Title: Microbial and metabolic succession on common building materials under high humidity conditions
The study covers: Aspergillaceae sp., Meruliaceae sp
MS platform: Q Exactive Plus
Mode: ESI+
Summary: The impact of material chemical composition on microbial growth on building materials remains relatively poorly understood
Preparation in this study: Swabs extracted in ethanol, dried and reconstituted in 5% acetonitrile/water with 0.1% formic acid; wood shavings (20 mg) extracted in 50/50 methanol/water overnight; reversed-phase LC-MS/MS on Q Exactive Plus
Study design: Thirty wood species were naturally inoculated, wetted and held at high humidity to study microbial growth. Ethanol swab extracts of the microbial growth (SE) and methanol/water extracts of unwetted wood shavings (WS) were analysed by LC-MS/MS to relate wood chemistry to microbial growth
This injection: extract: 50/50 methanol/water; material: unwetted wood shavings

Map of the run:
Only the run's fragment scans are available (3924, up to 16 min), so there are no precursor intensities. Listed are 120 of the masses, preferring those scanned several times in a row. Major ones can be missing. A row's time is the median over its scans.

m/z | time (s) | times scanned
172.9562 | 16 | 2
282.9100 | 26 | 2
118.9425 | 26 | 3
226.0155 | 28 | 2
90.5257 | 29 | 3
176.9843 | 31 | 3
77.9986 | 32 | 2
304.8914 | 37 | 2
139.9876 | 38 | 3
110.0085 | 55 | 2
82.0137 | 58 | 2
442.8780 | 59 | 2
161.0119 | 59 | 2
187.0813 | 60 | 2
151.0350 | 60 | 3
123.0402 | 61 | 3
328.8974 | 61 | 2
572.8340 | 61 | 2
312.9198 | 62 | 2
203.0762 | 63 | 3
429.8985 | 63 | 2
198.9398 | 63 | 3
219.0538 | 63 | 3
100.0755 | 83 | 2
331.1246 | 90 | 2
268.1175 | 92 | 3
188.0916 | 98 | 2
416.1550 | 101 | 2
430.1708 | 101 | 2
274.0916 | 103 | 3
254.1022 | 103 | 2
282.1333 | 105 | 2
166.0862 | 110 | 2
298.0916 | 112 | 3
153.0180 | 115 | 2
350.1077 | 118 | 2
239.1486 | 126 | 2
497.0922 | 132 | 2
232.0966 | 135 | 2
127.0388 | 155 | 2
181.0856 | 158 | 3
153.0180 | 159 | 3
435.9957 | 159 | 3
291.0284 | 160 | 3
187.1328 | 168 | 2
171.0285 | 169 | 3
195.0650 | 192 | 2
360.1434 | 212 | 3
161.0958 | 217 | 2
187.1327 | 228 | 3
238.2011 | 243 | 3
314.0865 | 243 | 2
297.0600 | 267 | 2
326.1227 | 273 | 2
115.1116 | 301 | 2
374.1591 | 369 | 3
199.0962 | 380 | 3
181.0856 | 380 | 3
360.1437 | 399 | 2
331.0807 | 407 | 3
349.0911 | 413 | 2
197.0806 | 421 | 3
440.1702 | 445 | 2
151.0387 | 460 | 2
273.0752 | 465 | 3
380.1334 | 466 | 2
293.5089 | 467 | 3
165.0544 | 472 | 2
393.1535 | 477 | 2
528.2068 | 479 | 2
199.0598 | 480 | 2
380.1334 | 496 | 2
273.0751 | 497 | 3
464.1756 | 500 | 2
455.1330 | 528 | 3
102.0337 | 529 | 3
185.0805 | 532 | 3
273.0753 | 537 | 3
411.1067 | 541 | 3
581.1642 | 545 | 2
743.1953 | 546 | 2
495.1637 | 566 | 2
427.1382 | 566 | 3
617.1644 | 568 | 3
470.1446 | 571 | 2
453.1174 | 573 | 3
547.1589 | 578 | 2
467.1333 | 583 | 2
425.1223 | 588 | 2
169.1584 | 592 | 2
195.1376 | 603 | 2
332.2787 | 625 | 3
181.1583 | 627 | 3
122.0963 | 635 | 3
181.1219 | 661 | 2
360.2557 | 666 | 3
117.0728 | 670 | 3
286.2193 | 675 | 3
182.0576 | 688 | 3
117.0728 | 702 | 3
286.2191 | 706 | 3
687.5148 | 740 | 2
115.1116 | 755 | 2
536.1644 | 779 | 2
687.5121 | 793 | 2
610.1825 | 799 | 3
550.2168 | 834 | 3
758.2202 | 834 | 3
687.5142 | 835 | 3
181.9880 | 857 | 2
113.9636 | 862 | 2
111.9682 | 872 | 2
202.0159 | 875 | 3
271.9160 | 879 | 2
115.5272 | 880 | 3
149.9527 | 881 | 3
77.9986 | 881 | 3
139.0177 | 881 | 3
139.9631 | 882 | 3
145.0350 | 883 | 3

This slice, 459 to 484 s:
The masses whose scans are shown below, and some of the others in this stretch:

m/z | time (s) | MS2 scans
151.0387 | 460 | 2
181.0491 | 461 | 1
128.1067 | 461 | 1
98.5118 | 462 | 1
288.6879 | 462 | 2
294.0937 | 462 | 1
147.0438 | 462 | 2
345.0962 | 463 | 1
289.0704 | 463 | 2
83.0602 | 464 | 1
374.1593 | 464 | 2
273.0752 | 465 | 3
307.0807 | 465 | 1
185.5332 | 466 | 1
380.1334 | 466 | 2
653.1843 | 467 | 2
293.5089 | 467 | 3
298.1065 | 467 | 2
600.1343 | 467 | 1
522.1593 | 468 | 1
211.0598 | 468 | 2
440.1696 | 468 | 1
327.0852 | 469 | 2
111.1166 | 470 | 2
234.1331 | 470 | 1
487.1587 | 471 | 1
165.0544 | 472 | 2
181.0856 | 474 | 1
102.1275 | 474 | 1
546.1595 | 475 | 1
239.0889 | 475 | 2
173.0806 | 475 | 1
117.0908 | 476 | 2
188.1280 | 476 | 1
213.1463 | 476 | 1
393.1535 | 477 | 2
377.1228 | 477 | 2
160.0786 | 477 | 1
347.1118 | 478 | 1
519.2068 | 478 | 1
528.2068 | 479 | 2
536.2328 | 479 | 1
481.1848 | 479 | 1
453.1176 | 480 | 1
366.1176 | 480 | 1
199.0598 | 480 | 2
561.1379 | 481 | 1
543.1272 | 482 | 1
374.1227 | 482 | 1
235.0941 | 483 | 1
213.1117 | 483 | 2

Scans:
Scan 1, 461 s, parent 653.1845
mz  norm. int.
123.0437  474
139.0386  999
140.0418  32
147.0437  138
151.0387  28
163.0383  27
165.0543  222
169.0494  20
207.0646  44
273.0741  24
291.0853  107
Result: By mass alone: 139.0386 C7H7O3+, 123.0437 C7H7O2+.

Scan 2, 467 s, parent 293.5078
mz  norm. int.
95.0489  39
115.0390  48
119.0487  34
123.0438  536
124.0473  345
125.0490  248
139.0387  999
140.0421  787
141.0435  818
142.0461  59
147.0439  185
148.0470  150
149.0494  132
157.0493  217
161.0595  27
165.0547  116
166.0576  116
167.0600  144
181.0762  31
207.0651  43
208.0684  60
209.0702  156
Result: No annotation.

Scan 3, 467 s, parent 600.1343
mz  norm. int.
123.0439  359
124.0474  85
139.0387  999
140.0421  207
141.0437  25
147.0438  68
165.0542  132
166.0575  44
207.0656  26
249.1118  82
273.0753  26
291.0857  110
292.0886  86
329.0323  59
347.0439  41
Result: By mass alone: 139.0387 C7H7O3+, 123.0439 C7H7O2+.

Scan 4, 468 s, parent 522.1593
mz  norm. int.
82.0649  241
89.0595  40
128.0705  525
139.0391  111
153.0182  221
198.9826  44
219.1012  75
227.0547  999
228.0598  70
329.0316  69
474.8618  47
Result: By mass alone: 139.0391 C7H7O3+, 128.0705 C6H10NO2+, 82.0649 C5H8N+.

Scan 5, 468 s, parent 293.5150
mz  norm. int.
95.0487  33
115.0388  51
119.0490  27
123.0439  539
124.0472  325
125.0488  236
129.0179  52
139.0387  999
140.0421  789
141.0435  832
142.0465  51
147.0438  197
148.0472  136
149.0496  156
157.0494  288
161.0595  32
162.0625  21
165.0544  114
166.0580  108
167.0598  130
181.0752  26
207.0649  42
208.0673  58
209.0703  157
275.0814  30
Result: No annotation.

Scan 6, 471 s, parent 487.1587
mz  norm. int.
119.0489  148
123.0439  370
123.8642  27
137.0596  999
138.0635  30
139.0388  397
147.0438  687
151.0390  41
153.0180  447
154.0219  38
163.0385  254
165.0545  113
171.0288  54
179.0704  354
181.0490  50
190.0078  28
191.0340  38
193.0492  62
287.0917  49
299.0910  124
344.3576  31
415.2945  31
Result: Ion C25H27O10+, likely [M+H]+ of C25H26O10; structure open. Class: Flavonoids.

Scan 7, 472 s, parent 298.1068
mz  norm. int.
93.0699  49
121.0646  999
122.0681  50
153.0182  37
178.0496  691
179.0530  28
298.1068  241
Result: Ion C17H16NO4+, likely [M+H]+ of C17H15NO4; structure open.
Chance of each structure for C17H15NO4 [M+H]+:
- Cc1cc(=O)oc2ccn(CCc3ccc(O)cc3)c(=O)c12: 39%
- other: 61%

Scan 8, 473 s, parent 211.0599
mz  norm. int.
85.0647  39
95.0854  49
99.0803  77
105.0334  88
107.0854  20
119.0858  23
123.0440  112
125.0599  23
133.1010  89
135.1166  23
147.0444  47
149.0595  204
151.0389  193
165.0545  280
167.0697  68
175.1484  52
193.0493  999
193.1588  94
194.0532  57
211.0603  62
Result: Assigned product ions: 193.0493 C10H9O4+, 165.0545 C9H9O3+, 151.0389 C8H7O3+, 149.0595 C9H9O2+. The ion is C10H11O5+.

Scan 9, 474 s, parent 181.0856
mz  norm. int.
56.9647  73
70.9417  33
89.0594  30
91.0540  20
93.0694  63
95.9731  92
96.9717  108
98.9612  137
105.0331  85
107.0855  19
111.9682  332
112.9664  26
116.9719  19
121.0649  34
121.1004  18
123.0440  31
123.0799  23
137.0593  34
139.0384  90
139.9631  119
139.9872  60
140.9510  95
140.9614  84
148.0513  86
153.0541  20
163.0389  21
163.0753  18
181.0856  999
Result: Losses from the precursor: C3H6 to 139.0384, C2H4O2 to 121.0649. Assigned product ions: 139.0384 C7H7O3+, 105.0331 C7H5O+. Ion C10H13O3+, likely [M+H]+ of C10H12O3; structure open.

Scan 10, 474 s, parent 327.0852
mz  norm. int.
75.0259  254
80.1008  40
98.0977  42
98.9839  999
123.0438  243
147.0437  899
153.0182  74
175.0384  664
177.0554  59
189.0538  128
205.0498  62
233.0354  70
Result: By mass alone: 123.0438 C7H7O2+. Formula candidates: C12H16N4O5P+ 0.17.

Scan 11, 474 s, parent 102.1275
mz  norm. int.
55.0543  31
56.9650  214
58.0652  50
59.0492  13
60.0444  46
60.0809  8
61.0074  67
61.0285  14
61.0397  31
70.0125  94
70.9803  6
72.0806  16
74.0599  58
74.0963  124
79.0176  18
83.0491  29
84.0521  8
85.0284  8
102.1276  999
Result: Losses from the precursor: C2H4 to 74.0963. The ion is C6H16N+.

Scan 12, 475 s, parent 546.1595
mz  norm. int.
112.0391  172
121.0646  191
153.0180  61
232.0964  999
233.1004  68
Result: Tentative composition C26H28NO12+.

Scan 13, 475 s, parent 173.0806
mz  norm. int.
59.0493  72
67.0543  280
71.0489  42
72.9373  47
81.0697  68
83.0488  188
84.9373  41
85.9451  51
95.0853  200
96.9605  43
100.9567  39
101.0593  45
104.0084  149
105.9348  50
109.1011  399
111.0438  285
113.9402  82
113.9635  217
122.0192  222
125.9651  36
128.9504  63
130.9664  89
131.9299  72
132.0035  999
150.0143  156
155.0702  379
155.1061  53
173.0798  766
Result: Losses from the precursor: H2O to 155.0702. Tentative composition C8H13O4+. May be an in-source fragment.

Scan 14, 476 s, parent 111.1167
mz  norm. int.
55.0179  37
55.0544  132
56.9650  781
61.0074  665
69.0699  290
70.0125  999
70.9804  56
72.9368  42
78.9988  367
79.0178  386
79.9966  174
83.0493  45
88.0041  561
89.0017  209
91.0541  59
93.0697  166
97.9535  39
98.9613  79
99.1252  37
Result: Losses from the precursor: C3H6 to 69.0699, C4H8 to 55.0544. Tentative composition C8H15+. The call may need more than this one scan. Much of the strong signal is not assigned to this ion.

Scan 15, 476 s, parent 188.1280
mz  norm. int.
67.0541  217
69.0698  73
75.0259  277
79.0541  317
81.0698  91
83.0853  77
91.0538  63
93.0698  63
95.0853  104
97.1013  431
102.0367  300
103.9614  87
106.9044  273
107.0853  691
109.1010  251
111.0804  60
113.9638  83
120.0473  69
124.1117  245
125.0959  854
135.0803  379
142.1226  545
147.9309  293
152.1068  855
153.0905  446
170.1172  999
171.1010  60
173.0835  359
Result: Ion C9H18NO3+, likely [M+H]+ of C9H17NO3; structure open.
Chance of each structure for C9H17NO3 [M+H]+:
- 9-amino-9-oxononanoic acid, NC(=O)CCCCCCCC(=O)O: 52%
- 8-amino-7-oxononanoic acid, CC(N)C(=O)CCCCCC(=O)O: 7%
- 8-amino-2-methyl-8-oxooctanoic acid, CC(CCCCCC(N)=O)C(=O)O: 5%
- other: 36%

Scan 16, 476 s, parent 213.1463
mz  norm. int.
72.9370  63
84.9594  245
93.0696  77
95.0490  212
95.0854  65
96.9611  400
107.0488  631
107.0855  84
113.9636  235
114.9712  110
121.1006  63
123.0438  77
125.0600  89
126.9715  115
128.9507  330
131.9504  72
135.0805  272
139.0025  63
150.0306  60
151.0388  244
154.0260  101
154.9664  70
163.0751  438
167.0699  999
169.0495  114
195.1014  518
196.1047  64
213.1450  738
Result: Tentative composition C10H22NaO3+. Another ion of the same compound would help confirm this. Much of the strong signal is not assigned to this ion.

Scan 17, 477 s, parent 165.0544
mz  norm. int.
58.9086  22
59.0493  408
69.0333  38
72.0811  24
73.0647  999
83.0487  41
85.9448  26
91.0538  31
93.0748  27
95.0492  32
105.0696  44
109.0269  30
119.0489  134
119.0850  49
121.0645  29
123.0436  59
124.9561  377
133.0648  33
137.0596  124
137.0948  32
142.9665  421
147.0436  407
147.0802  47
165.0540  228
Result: Losses from the precursor: H2O to 147.0436, CO to 137.0596, CH2O2 to 119.0489. The ion is C9H9O3+.

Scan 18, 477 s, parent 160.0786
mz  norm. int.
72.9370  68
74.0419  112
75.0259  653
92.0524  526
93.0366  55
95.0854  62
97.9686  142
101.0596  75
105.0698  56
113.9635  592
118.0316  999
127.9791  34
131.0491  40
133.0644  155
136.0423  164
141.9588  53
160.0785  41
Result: Losses from the precursor: C3H6 to 118.0316. By mass alone: 95.0854 C7H11+.

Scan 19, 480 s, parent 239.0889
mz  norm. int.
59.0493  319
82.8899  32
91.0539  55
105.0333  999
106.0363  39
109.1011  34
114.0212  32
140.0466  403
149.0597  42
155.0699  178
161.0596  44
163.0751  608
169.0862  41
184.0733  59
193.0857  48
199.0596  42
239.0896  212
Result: Tentatively Lactone G (AA-DEG), O=C1CCCCC(=O)OCCOCCO1 (C10H16O5, [M+Na]+). Another ion of the same compound would help confirm this.

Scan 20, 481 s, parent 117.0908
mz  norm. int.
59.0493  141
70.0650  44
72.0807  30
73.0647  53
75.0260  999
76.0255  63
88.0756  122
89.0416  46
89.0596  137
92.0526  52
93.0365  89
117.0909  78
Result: Losses from the precursor: C2H4 to 89.0596. The ion is C6H13O2+. A better scan would help confirm this. Much of the strong signal is not assigned to this ion.

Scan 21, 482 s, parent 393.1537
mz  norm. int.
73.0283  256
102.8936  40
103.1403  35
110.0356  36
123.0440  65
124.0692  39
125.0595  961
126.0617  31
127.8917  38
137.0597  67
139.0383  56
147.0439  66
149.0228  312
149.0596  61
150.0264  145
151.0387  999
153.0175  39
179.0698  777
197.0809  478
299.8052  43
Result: The ion is C20H25O8+.

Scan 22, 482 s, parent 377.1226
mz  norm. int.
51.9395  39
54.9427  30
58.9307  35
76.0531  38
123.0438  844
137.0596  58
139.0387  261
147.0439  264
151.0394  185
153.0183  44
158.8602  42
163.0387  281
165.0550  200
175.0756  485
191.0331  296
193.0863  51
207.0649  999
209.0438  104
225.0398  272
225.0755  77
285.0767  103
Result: Fragments: 225.0398 C10H9O6+, 207.0649 C11H11O4+, 191.0331 C10H7O4+, 175.0756 C11H11O2+, 163.0387 C9H7O3+, 123.0438 C7H7O2+. Ion C19H21O8+, likely [M+H]+ of C19H20O8; structure open.

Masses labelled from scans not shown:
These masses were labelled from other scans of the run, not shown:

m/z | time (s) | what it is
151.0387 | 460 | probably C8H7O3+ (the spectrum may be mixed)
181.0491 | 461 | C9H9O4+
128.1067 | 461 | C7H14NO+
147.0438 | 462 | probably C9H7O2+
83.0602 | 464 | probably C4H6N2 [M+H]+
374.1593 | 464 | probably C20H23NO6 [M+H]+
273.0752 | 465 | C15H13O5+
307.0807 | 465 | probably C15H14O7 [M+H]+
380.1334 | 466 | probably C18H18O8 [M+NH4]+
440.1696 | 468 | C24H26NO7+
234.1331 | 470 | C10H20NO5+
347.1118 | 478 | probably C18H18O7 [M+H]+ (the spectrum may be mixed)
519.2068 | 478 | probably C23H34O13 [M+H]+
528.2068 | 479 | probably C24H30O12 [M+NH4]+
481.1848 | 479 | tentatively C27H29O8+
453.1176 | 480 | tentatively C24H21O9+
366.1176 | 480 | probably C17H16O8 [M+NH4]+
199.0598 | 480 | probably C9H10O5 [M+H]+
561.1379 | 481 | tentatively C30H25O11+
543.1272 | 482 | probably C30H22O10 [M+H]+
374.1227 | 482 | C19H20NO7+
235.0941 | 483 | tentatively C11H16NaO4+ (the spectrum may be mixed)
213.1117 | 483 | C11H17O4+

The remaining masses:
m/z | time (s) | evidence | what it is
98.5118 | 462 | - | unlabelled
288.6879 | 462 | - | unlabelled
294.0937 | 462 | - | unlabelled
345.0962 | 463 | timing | probably [M+H-H2O]+ of the molecule that gives 380.1334 (C18H18O8)
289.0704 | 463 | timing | probably [M+H-H2O]+ of the molecule that gives 307.0807 (C15H14O7)
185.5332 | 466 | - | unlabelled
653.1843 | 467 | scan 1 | unlabelled
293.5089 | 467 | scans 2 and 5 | unlabelled
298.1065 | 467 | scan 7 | probably C17H15NO4 [M+H]+
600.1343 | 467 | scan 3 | unlabelled
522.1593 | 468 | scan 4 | unlabelled
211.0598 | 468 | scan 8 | C10H11O5+
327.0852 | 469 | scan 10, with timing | probably [M+H-2H2O]+ of the molecule that gives 380.1334 (C18H18O8)
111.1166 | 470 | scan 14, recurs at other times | tentatively C8H15+ (the spectrum may be mixed) (perhaps background, or a peak's tail)
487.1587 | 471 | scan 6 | probably C25H26O10 [M+H]+
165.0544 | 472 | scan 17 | probably C9H9O3+
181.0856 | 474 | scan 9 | probably C10H12O3 [M+H]+
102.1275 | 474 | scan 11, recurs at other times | probably C6H16N+ (perhaps background, or a peak's tail)
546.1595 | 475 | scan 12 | tentatively C26H28NO12+
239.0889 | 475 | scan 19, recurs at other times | tentatively Lactone G (AA-DEG), C10H16O5 [M+Na]+, usually a lab contaminant (perhaps background, or a peak's tail)
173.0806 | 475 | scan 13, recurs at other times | tentatively C8H13O4+ (perhaps background, or a peak's tail)
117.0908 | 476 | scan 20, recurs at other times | probably C6H13O2+ (the spectrum may be mixed) (perhaps background, or a peak's tail)
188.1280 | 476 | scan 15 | probably C9H17NO3 [M+H]+
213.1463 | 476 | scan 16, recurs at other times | tentatively C10H22NaO3+ (the spectrum may be mixed) (perhaps background, or a peak's tail)
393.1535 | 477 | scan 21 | C20H25O8+
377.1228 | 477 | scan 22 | probably C19H20O8 [M+H]+
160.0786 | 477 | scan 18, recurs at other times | unlabelled (perhaps background, or a peak's tail)
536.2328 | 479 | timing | probably [M+NH4]+ of the molecule that gives 519.2068 (C23H34O13)

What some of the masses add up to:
- At 465 s, 2 masses probably come from one molecule, C15H14O7: 307.0807 [M+H]+ and 289.0704 [M+H-H2O]+.
- At 466 s, 3 masses probably come from one molecule, C18H18O8: 380.1334 [M+NH4]+, 345.0962 [M+H-H2O]+ and 327.0852 [M+H-2H2O]+.
- At 478 s, 2 masses probably come from one molecule, C23H34O13: 519.2068 [M+H]+ and 536.2328 [M+NH4]+.